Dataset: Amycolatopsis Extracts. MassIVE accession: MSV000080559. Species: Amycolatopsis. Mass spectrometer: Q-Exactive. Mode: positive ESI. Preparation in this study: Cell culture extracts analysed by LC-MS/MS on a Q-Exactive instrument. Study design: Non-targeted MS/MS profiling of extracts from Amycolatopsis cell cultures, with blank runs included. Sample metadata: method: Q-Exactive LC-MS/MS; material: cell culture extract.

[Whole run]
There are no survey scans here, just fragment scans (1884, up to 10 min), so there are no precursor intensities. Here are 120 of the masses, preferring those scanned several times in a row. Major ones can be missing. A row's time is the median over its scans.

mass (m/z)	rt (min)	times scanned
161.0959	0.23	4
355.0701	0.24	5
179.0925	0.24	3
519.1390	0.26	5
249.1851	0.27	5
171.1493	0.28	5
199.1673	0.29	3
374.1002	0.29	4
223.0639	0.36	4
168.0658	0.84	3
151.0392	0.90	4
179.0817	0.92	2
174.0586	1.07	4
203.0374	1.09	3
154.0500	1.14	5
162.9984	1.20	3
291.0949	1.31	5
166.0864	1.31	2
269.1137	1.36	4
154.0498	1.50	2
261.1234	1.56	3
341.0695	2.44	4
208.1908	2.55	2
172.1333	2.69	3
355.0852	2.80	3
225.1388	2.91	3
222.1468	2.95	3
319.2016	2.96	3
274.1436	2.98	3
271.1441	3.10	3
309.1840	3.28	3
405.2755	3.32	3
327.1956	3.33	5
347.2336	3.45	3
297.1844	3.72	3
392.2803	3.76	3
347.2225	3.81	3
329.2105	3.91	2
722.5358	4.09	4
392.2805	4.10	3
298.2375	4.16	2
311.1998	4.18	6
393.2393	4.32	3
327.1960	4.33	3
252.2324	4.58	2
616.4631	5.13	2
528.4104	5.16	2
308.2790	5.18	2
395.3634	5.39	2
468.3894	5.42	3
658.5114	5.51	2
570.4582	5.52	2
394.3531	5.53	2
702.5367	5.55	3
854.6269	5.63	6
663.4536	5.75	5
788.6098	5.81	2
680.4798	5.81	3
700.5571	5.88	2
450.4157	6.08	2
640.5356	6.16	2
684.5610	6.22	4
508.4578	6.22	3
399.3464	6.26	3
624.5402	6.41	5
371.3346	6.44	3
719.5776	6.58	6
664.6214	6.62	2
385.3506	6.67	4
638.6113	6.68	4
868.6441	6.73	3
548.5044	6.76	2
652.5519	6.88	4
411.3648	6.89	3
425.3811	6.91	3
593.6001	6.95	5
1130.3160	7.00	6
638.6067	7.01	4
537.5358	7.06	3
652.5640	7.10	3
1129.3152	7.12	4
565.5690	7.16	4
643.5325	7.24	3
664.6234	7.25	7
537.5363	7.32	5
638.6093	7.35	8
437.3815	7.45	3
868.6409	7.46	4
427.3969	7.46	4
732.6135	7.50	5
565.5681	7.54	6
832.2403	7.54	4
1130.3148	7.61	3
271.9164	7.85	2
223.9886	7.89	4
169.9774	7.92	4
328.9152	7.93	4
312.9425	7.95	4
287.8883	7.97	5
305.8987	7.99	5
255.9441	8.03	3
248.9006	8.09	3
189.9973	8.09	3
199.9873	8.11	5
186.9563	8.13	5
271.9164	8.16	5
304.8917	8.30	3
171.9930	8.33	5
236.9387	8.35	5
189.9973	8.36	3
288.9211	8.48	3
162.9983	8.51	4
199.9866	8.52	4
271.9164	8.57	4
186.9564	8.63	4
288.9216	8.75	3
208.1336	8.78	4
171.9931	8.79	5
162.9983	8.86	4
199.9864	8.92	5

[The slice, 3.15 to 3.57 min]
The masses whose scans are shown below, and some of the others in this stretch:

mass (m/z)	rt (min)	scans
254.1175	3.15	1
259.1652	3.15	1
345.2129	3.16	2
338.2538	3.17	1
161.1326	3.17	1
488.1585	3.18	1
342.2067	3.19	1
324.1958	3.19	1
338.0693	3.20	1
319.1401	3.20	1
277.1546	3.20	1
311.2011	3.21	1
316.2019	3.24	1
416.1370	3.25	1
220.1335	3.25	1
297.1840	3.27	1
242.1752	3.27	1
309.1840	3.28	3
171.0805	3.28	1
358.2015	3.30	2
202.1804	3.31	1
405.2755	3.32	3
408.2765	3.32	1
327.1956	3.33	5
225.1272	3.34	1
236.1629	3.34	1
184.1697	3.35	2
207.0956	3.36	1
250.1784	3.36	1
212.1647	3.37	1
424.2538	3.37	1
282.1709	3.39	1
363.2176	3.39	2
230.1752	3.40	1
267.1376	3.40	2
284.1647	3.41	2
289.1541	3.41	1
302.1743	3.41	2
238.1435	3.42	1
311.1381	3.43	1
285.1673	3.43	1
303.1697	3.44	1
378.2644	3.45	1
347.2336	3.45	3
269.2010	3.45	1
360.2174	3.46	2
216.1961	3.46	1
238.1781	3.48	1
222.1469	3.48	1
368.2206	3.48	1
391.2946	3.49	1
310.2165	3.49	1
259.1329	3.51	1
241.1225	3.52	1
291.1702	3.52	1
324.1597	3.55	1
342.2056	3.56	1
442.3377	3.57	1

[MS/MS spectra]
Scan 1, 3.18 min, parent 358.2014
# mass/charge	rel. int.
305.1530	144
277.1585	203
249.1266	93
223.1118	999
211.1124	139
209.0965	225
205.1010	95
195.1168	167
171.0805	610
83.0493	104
Ion formula C21H28NO4+; adduct and structure open. Confidence 0.96.
Annotated peaks: 305.1530: C21H21O2+ (2 H2O + NH3 lost) | 277.1585: C20H21O+ | 249.1266: C18H17O+ | 223.1118: C16H15O+ (C5H13NO3 lost) | 211.1124: C15H15O+ (C6H13NO3 lost) | 209.0965: C15H13O+ (C6H15NO3 lost) | 195.1168: C15H15+ (C6H13NO4 lost) | 171.0805: C12H11O+ (C9H17NO3 lost) | 83.0493: C5H7O+

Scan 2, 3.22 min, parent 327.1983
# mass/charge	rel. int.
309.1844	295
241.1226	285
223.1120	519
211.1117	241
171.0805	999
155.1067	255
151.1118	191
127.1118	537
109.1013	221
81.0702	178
Ion formula C21H27O3+; adduct and structure open. Confidence 0.98.
Annotated peaks: 309.1844: C21H25O2+ (H2O lost) | 241.1226: C16H17O2+ (C5H10O lost) | 223.1120: C16H15O+ (C5H12O2 lost) | 211.1117: C15H15O+ (C6H12O2 lost) | 171.0805: C12H11O+ (C9H16O2 lost) | 155.1067: C9H15O2+ (C12H12O lost) | 151.1118: C10H15O+ (C11H12O2 lost) | 127.1118: C8H15O+ | 109.1013: C8H13+ | 81.0702: C6H9+

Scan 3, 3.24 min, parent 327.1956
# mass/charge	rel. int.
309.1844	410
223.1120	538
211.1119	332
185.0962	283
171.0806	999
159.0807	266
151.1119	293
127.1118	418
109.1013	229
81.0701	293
Ion formula C21H27O3+; adduct and structure open. Confidence 0.98.
Annotated peaks: 309.1844: C21H25O2+ (H2O lost) | 223.1120: C16H15O+ (C5H12O2 lost) | 211.1119: C15H15O+ (C6H12O2 lost) | 185.0962: C13H13O+ (C8H14O2 lost) | 171.0806: C12H11O+ (C9H16O2 lost) | 159.0807: C11H11O+ (C10H16O2 lost) | 151.1119: C10H15O+ (C11H12O2 lost) | 127.1118: C8H15O+ | 109.1013: C8H13+ | 81.0701: C6H9+

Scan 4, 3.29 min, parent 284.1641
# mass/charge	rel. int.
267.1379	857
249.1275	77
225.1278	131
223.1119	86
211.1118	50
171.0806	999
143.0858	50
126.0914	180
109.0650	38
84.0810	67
Ion formula C18H22NO2+; adduct and structure open. Confidence 1.00.
Annotated peaks: 267.1379: C18H19O2+ (NH3 lost) | 249.1275: C18H17O+ (H2O + NH3 lost) | 225.1278: C16H17O+ (C2H5NO lost) | 223.1119: C16H15O+ (C2H7NO lost) | 211.1118: C15H15O+ (C3H7NO lost) | 171.0806: C12H11O+ (C6H11NO lost) | 143.0858: C11H11+ (C7H11NO2 lost) | 126.0914: C7H12NO+ (C11H10O lost) | 84.0810: C5H10N+

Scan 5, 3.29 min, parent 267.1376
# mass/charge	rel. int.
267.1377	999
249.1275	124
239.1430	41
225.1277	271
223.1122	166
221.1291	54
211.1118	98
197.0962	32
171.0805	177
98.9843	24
Ion formula C18H19O2+; adduct and structure open. Confidence 1.00.
Annotated peaks: 267.1377: C18H19O2+ precursor | 249.1275: C18H17O+ (H2O lost) | 239.1430: C17H19O+ (CO lost) | 225.1277: C16H17O+ (C2H2O lost) | 223.1122: C16H15O+ (C2H4O lost) | 211.1118: C15H15O+ (C3H4O lost) | 197.0962: C14H13O+ (C4H6O lost) | 171.0805: C12H11O+ (C6H8O lost)

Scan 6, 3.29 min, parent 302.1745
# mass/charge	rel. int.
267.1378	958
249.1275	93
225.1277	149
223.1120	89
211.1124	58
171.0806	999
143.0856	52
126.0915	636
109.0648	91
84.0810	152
C18H24NO3+; most likely C18H23NO3 as [M+H]+. No structure assigned. Confidence 0.71.
Annotated peaks: 267.1378: C18H19O2+ (H2O + NH3 lost) | 249.1275: C18H17O+ (2 H2O + NH3 lost) | 225.1277: C16H17O+ (C2H7NO2 lost) | 223.1120: C16H15O+ | 211.1124: C15H15O+ (C3H9NO2 lost) | 171.0806: C12H11O+ (C6H13NO2 lost) | 143.0856: C11H11+ (C7H13NO3 lost) | 126.0915: C7H12NO+ (C11H12O2 lost) | 109.0648: C7H9O+ (C11H15NO2 lost) | 84.0810: C5H10N+

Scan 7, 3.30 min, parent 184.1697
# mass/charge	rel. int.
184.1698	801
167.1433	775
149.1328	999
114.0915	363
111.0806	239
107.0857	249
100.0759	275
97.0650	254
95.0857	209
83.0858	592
Ion formula C11H22NO+; adduct and structure open. Confidence 1.00.
Annotated peaks: 184.1698: C11H22NO+ precursor | 167.1433: C11H19O+ (NH3 lost) | 149.1328: C11H17+ (H2O + NH3 lost) | 114.0915: C6H12NO+ (C5H10 lost) | 111.0806: C7H11O+ (C4H11N lost) | 107.0857: C8H11+ | 100.0759: C5H10NO+ (C6H12 lost) | 97.0650: C6H9O+ (C5H13N lost) | 95.0857: C7H11+ (C4H11NO lost) | 83.0858: C6H11+ (C5H11NO lost)

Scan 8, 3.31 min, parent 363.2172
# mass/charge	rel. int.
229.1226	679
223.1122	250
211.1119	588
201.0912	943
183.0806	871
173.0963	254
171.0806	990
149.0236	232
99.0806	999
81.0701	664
C21H31O5+; most likely C21H30O5 as [M+H]+. No structure assigned. Confidence 0.78.
Annotated peaks: 229.1226: C15H17O2+ (C6H14O3 lost) | 201.0912: C13H13O2+ (C8H18O3 lost) | 183.0806: C13H11O+ | 173.0963: C12H13O+ (C9H18O4 lost) | 171.0806: C12H11O+ (C9H20O4 lost) | 149.0236: C8H5O3+ | 99.0806: C6H11O+ | 81.0701: C6H9+

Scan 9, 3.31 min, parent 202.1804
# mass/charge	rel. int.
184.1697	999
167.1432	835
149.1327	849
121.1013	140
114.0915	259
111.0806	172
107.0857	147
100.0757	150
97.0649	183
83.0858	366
Level 3: related to the [M+H]+ ion of a known compound, CCCC(C)CC(CN)CC(=O)O, with +CH2 (+14.0157 Da). That gives C11H23NO2 ([M+H]+). The link is tentative.
Annotated peaks: 184.1697: C11H22NO+ (H2O lost) | 167.1432: C11H19O+ (H2O + NH3 lost) | 149.1327: C11H17+ (2 H2O + NH3 lost) | 121.1013: C9H13+ | 114.0915: C6H12NO+ (C5H12O lost) | 111.0806: C7H11O+ | 107.0857: C8H11+ | 100.0757: C5H10NO+ (C6H14O lost) | 97.0649: C6H9O+ | 83.0858: C6H11+ (C5H13NO2 lost)

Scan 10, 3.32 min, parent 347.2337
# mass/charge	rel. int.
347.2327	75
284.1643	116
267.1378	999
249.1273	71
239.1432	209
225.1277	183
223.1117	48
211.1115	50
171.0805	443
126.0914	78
Ion formula probably C20H31N2O3+. Much of the strong signal is not assigned to this ion.

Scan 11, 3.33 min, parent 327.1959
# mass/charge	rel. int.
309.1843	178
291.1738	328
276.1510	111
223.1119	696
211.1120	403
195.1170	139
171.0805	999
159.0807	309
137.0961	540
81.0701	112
Comes out with scan 8, and the two masses fit one molecule, C21H30O5, as [M+H]+ there and [M+H-2H2O]+ here. The ion is then C21H27O3+.
Annotated peaks: 309.1843: C21H25O2+ (H2O lost) | 291.1738: C21H23O+ (2 H2O lost) | 276.1510: C20H20O+• | 223.1119: C16H15O+ (C5H12O2 lost) | 211.1120: C15H15O+ (C6H12O2 lost) | 195.1170: C15H15+ (C6H12O3 lost) | 171.0805: C12H11O+ (C9H16O2 lost) | 159.0807: C11H11O+ (C10H16O2 lost) | 137.0961: C9H13O+ (C12H14O2 lost) | 81.0701: C6H9+

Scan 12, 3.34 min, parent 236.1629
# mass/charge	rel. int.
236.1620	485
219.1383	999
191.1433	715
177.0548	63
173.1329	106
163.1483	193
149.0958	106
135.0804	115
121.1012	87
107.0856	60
Small ions: 163.1483 C12H19+, 121.1012 C9H13+, 107.0856 C8H11+.

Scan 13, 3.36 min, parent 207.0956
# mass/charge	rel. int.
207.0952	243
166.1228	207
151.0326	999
C11H15N2S+; most likely C11H14N2S as [M+H]+. No structure assigned. Confidence 0.88.
Annotated peaks: 207.0952: C11H15N2S+ precursor | 151.0326: C7H7N2S+ (C4H8 lost)
Chance of each structure for C11H14N2S [M+H]+: 2-butylsulfanyl-1H-benzimidazole, CCCCSc1nc2ccccc2[nH]1: 0.10 | C=C(C)C1CNSc2ccccc2N1: 0.03 | not listed: 0.87

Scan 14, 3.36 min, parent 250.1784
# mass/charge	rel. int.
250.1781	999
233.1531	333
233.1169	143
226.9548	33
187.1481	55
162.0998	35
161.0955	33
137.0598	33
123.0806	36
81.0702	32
Precursor loses NH3 to 233.1531. Small ions: 81.0702 C6H9+.

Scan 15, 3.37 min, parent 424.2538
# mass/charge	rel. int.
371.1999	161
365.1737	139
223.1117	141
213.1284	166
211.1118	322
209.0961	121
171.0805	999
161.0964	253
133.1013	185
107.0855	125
Small ions: 133.1013 C10H13+, 107.0855 C8H11+.

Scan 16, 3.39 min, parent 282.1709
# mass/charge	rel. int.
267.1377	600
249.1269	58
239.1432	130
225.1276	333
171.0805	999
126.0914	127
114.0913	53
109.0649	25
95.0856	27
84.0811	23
Ion formula probably C15H24NO4+. Confidence 0.55.
Annotated peaks: 171.0805: C12H11O+ | 126.0914: C7H12NO+ (C8H12O3 lost) | 114.0913: C6H12NO+ (C9H12O3 lost)

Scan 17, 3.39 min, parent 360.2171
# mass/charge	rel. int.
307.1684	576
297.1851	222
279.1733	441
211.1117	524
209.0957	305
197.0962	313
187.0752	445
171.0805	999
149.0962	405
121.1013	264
Ion formula C21H30NO4+; adduct and structure open. Confidence 0.98.
Annotated peaks: 307.1684: C21H23O2+ (2 H2O + NH3 lost) | 297.1851: C20H25O2+ (CH5NO2 lost) | 279.1733: C20H23O+ | 211.1117: C15H15O+ (C6H15NO3 lost) | 197.0962: C14H13O+ (C7H17NO3 lost) | 187.0752: C12H11O2+ (C9H19NO2 lost) | 171.0805: C12H11O+ (C9H19NO3 lost) | 149.0962: C10H13O+ | 121.1013: C9H13+

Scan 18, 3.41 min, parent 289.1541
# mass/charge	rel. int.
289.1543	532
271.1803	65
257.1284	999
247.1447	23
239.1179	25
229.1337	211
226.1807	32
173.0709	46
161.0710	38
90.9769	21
Tentatively COC(=O)c1ccc(C)cc1C1=NC(C)(C(C)C)C(=O)N1 (C16H20N2O3, [M+H]+). Confidence 0.61.
Annotated peaks: 289.1543: C16H21N2O3+ precursor | 257.1284: C15H17N2O2+ (CH4O lost) | 229.1337: C14H17N2O+ (C2H4O2 lost) | 173.0709: C10H9N2O+ (C6H12O2 lost)
Chance of each structure for C16H20N2O3 [M+H]+: COC(=O)c1ccc(C)cc1C1=NC(C)(C(C)C)C(=O)N1: 0.61 | not listed: 0.39

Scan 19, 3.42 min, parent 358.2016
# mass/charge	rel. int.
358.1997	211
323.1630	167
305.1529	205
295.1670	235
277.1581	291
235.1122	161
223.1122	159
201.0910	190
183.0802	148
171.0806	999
Ion formula C21H28NO4+; adduct and structure open. Confidence 0.92.
Annotated peaks: 358.1997: C21H28NO4+ precursor | 323.1630: C21H23O3+ (H2O + NH3 lost) | 305.1529: C21H21O2+ (2 H2O + NH3 lost) | 277.1581: C20H21O+ | 223.1122: C16H15O+ (C5H13NO3 lost) | 201.0910: C13H13O2+ (C8H15NO2 lost) | 183.0802: C13H11O+ (C8H17NO3 lost) | 171.0806: C12H11O+ (C9H17NO3 lost)

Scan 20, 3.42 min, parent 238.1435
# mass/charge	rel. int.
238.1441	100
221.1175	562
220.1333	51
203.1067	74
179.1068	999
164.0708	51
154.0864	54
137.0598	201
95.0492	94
Ion formula C13H20NO3+; adduct and structure open. Confidence 0.99.
Annotated peaks: 238.1441: C13H20NO3+ precursor | 221.1175: C13H17O3+ (NH3 lost) | 220.1333: C13H18NO2+ (H2O lost) | 203.1067: C13H15O2+ (H2O + NH3 lost) | 179.1068: C11H15O2+ (C2H5NO lost) | 164.0708: C9H10NO2+ (C4H10O lost) | 154.0864: C8H12NO2+ (C5H8O lost) | 137.0598: C8H9O2+ (C5H11NO lost) | 95.0492: C6H7O+ (C7H13NO2 lost)

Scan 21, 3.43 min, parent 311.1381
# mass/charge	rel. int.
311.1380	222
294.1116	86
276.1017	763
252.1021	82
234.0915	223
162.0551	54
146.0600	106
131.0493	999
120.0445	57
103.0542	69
Elutes with scan 18, and together they fit one molecule, C16H20N2O3, as [M+H]+ there and [M+Na]+ here. Without that clue: C18H19N2O3+; most likely C18H18N2O3 as [M+H]+. No structure assigned. Confidence 0.83.
Annotated peaks: 311.1380: C18H19N2O3+ precursor | 294.1116: C18H16NO3+ (NH3 lost) | 276.1017: C18H14NO2+ (H2O + NH3 lost) | 252.1021: C16H14NO2+ (C2H5NO lost) | 234.0915: C16H12NO+ (C2H7NO2 lost) | 162.0551: C9H8NO2+ (C9H11NO lost) | 146.0600: C9H8NO+ (C9H11NO2 lost) | 131.0493: C9H7O+ (C9H12N2O2 lost) | 120.0445: C7H6NO+ (C11H13NO2 lost) | 103.0542: C8H7+

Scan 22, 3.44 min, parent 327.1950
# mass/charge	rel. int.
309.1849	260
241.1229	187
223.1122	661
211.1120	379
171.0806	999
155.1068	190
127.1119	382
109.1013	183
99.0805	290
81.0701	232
Elutes with scan 8, and together they fit one molecule, C21H30O5, as [M+H]+ there and [M+H-2H2O]+ here. That would make the ion C21H27O3+.
Annotated peaks: 309.1849: C21H25O2+ (H2O lost) | 241.1229: C16H17O2+ (C5H10O lost) | 223.1122: C16H15O+ (C5H12O2 lost) | 211.1120: C15H15O+ (C6H12O2 lost) | 171.0806: C12H11O+ (C9H16O2 lost) | 155.1068: C9H15O2+ (C12H12O lost) | 127.1119: C8H15O+ | 109.1013: C8H13+ | 99.0805: C6H11O+ | 81.0701: C6H9+

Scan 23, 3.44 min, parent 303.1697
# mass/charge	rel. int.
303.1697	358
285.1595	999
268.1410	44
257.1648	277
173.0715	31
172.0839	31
C17H23N2O3+; most likely C17H22N2O3 as [M+H]+. No structure assigned. Confidence 0.77.
Annotated peaks: 303.1697: C17H23N2O3+ precursor | 285.1595: C17H21N2O2+ (H2O lost) | 257.1648: C16H21N2O+ (CH2O2 lost)

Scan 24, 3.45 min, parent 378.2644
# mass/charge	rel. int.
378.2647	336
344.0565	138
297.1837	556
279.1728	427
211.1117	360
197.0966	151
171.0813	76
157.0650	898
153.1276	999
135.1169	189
Ion formula probably C22H36NO4+. Confidence 0.87.
Annotated peaks: 378.2647: C22H36NO4+ precursor | 297.1837: C20H25O2+ | 279.1728: C20H23O+ | 197.0966: C14H13O+ | 171.0813: C12H11O+ | 157.0650: C11H9O+ | 153.1276: C10H17O+ | 135.1169: C10H15+

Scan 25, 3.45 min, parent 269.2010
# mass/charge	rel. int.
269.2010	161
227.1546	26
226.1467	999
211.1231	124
C18H25N2+; most likely C18H24N2 as [M+H]+. No structure assigned. Confidence 1.00.
Annotated peaks: 269.2010: C18H25N2+ precursor | 226.1467: C15H18N2+• | 211.1231: C14H15N2+ (C4H10 lost)
Chance of each structure for C18H24N2 [M+H]+: 4-N-phenyl-1-N,4-N-di(propan-2-yl)benzene-1,4-diamine, CC(C)Nc1ccc(N(c2ccccc2)C(C)C)cc1: 0.20 | N-propan-2-yl-4-[4-(propan-2-ylamino)phenyl]aniline, CC(C)Nc1ccc(-c2ccc(NC(C)C)cc2)cc1: 0.03 | not listed: 0.77

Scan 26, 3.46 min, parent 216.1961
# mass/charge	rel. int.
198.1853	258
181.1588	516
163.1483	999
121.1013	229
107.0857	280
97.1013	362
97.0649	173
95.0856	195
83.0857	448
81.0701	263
Ion formula C12H26NO2+; adduct and structure open. Confidence 1.00.
Annotated peaks: 198.1853: C12H24NO+ (H2O lost) | 181.1588: C12H21O+ (H2O + NH3 lost) | 163.1483: C12H19+ (2 H2O + NH3 lost) | 121.1013: C9H13+ | 107.0857: C8H11+ | 97.1013: C7H13+ (C5H13NO2 lost) | 97.0649: C6H9O+ | 95.0856: C7H11+ | 83.0857: C6H11+ (C6H15NO2 lost) | 81.0701: C6H9+

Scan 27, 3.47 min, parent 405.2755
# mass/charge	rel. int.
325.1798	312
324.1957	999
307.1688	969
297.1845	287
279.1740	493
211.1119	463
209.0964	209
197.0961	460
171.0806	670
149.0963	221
Formula candidates: C23H37N2O4+, score 0.24.

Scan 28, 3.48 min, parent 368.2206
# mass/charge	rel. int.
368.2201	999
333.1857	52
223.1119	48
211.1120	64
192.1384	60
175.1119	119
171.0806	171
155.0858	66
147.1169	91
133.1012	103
Ion formula probably C23H30NO3+. Confidence 0.60.
Annotated peaks: 368.2201: C23H30NO3+ precursor | 333.1857: C23H25O2+ (H2O + NH3 lost) | 223.1119: C16H15O+ (C7H15NO2 lost) | 211.1120: C15H15O+ (C8H15NO2 lost) | 192.1384: C12H18NO+ (C11H12O2 lost) | 175.1119: C12H15O+ (C11H15NO2 lost) | 171.0806: C12H11O+ (C11H19NO2 lost) | 155.0858: C12H11+ | 147.1169: C11H15+ | 133.1012: C10H13+

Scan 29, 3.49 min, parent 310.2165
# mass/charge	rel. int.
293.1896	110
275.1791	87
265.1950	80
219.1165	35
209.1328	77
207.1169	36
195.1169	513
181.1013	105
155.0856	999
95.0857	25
Ion formula probably C21H28NO+. Confidence 0.89.
Annotated peaks: 293.1896: C21H25O+ (NH3 lost) | 275.1791: C21H23+ (H2O + NH3 lost) | 265.1950: C20H25+ (CH3NO lost) | 209.1328: C16H17+ (C5H11NO lost) | 195.1169: C15H15+ (C6H13NO lost) | 181.1013: C14H13+ (C7H15NO lost) | 155.0856: C12H11+ (C9H17NO lost)

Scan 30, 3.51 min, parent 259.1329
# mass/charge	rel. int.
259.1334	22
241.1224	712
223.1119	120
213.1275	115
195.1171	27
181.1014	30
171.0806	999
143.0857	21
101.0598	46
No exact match. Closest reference: 8-hydroxy-3-(4-oxopentyl)-3,4-dihydroisochromen-1-one, CC(=O)CCCC1Cc2cccc(O)c2C(=O)O1 ([M+H-H2O]+ 231.1016), shifted by +28.0313 (+C2H4). That gives C16H19O3+. The link is tentative.
Annotated peaks: 259.1334: C16H19O3+ precursor | 241.1224: C16H17O2+ (H2O lost) | 223.1119: C16H15O+ (2 H2O lost) | 213.1275: C15H17O+ (CH2O2 lost) | 195.1171: C15H15+ (CH2O2 + H2O lost) | 171.0806: C12H11O+ (C4H8O2 lost) | 143.0857: C11H11+ (C5H8O3 lost)

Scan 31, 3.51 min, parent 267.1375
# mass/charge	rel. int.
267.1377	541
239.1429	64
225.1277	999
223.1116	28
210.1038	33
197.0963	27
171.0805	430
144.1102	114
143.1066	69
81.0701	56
Ion formula C18H19O2+; adduct and structure open. Confidence 0.93.
Annotated peaks: 267.1377: C18H19O2+ precursor | 239.1429: C17H19O+ (CO lost) | 225.1277: C16H17O+ (C2H2O lost) | 171.0805: C12H11O+ (C6H8O lost) | 81.0701: C6H9+ (C12H10O2 lost)

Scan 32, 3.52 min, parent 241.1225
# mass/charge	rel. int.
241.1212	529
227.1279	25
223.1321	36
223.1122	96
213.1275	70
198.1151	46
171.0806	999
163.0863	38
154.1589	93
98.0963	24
Ion formula C16H17O2+; adduct and structure open. Confidence 1.00.
Annotated peaks: 241.1212: C16H17O2+ precursor | 223.1122: C16H15O+ (H2O lost) | 213.1275: C15H17O+ (CO lost) | 171.0806: C12H11O+ (C4H6O lost)

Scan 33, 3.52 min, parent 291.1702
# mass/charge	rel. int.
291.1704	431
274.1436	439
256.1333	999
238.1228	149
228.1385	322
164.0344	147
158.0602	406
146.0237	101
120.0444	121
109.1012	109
Ion formula C16H23N2O3+; adduct and structure open. Confidence 1.00.
Annotated peaks: 291.1704: C16H23N2O3+ precursor | 274.1436: C16H20NO3+ (NH3 lost) | 256.1333: C16H18NO2+ (H2O + NH3 lost) | 238.1228: C16H16NO+ (2 H2O + NH3 lost) | 228.1385: C15H18NO+ (CH5NO2 lost) | 164.0344: C8H6NO3+ (C8H17N lost) | 158.0602: C10H8NO+ (C6H15NO2 lost) | 120.0444: C7H6NO+ (C9H17NO2 lost) | 109.1012: C8H13+ (C8H10N2O3 lost)

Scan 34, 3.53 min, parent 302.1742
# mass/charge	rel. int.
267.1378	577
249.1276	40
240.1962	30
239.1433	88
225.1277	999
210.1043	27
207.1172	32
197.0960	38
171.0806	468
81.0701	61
Ion formula probably C18H24NO3+. Confidence 0.81.
Annotated peaks: 267.1378: C18H19O2+ (H2O + NH3 lost) | 249.1276: C18H17O+ (2 H2O + NH3 lost) | 239.1433: C17H19O+ (CH5NO2 lost) | 225.1277: C16H17O+ (C2H7NO2 lost) | 171.0806: C12H11O+ (C6H13NO2 lost) | 81.0701: C6H9+

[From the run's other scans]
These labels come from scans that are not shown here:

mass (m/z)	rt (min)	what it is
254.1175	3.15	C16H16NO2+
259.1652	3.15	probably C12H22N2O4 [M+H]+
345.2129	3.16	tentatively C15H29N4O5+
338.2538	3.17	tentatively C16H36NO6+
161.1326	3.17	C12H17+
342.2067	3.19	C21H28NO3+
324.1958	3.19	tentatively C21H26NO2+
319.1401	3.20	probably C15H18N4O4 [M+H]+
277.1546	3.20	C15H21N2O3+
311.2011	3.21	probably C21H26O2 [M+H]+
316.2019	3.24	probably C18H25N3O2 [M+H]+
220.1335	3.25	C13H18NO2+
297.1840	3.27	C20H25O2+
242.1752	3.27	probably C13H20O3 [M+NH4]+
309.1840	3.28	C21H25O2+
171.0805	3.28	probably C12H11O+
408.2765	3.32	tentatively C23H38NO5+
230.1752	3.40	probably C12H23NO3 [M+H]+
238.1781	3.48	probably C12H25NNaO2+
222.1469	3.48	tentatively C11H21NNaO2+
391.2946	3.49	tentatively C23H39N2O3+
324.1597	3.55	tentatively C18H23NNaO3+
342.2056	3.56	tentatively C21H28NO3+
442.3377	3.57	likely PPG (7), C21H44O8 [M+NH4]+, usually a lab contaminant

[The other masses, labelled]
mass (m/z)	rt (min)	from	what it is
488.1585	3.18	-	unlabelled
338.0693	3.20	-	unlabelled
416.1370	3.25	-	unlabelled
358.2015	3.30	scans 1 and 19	C21H28NO4+
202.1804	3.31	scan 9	probably C11H23NO2 [M+H]+
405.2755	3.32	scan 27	unlabelled
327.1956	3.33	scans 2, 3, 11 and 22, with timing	probably [M+H-2H2O]+ of the molecule that gives 363.2176 (C21H30O5)
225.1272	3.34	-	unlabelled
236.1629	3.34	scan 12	unlabelled
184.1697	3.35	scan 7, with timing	probably [M+H-H2O]+ of the molecule that gives 202.1804 (C11H23NO2)
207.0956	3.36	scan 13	probably C11H14N2S [M+H]+
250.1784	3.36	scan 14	unlabelled
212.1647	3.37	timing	probably [M+H-H2O]+ of the molecule that gives 230.1752 (C12H23NO3)
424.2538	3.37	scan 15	unlabelled
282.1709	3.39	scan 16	tentatively C15H24NO4+
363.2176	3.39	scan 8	probably C21H30O5 [M+H]+
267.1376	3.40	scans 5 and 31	C18H19O2+
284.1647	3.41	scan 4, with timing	probably [M+H-H2O]+ of the molecule that gives 302.1743 (C18H23NO3)
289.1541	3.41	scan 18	tentatively COC(=O)c1ccc(C)cc1C1=NC(C)(C(C)C)C(=O)N1, C16H20N2O3 [M+H]+
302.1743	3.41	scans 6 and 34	probably C18H23NO3 [M+H]+
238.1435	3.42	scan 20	C13H20NO3+
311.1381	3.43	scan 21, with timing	probably C18H18N2O3 [M+H]+, though it may just be [M+Na]+ of the molecule that gives 289.1541 (tentatively COC(=O)c1ccc(C)cc1C1=NC(C)(C(C)C)C(=O)N1)
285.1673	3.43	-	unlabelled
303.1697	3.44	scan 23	probably C17H22N2O3 [M+H]+
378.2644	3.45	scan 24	tentatively C22H36NO4+
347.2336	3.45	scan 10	tentatively C20H31N2O3+ (the spectrum may be mixed)
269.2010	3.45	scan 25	probably C18H24N2 [M+H]+
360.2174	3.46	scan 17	C21H30NO4+
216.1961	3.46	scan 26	C12H26NO2+
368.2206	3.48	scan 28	tentatively C23H30NO3+
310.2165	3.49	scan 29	tentatively C21H28NO+
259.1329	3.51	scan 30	C16H19O3+
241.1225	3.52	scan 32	C16H17O2+
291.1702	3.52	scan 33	C16H23N2O3+

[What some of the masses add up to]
- At 3.31 min, 2 masses probably come from one molecule, C11H23NO2: 202.1804 [M+H]+ and 184.1697 [M+H-H2O]+.
- At 3.39 min, 2 masses probably come from one molecule, C21H30O5: 363.2176 [M+H]+ and 327.1956 [M+H-2H2O]+.
- At 3.40 min, 2 masses probably come from one molecule, C12H23NO3: 230.1752 [M+H]+ and 212.1647 [M+H-H2O]+.
- At 3.41 min, 2 masses probably come from one molecule, C18H23NO3: 302.1743 [M+H]+ and 284.1647 [M+H-H2O]+.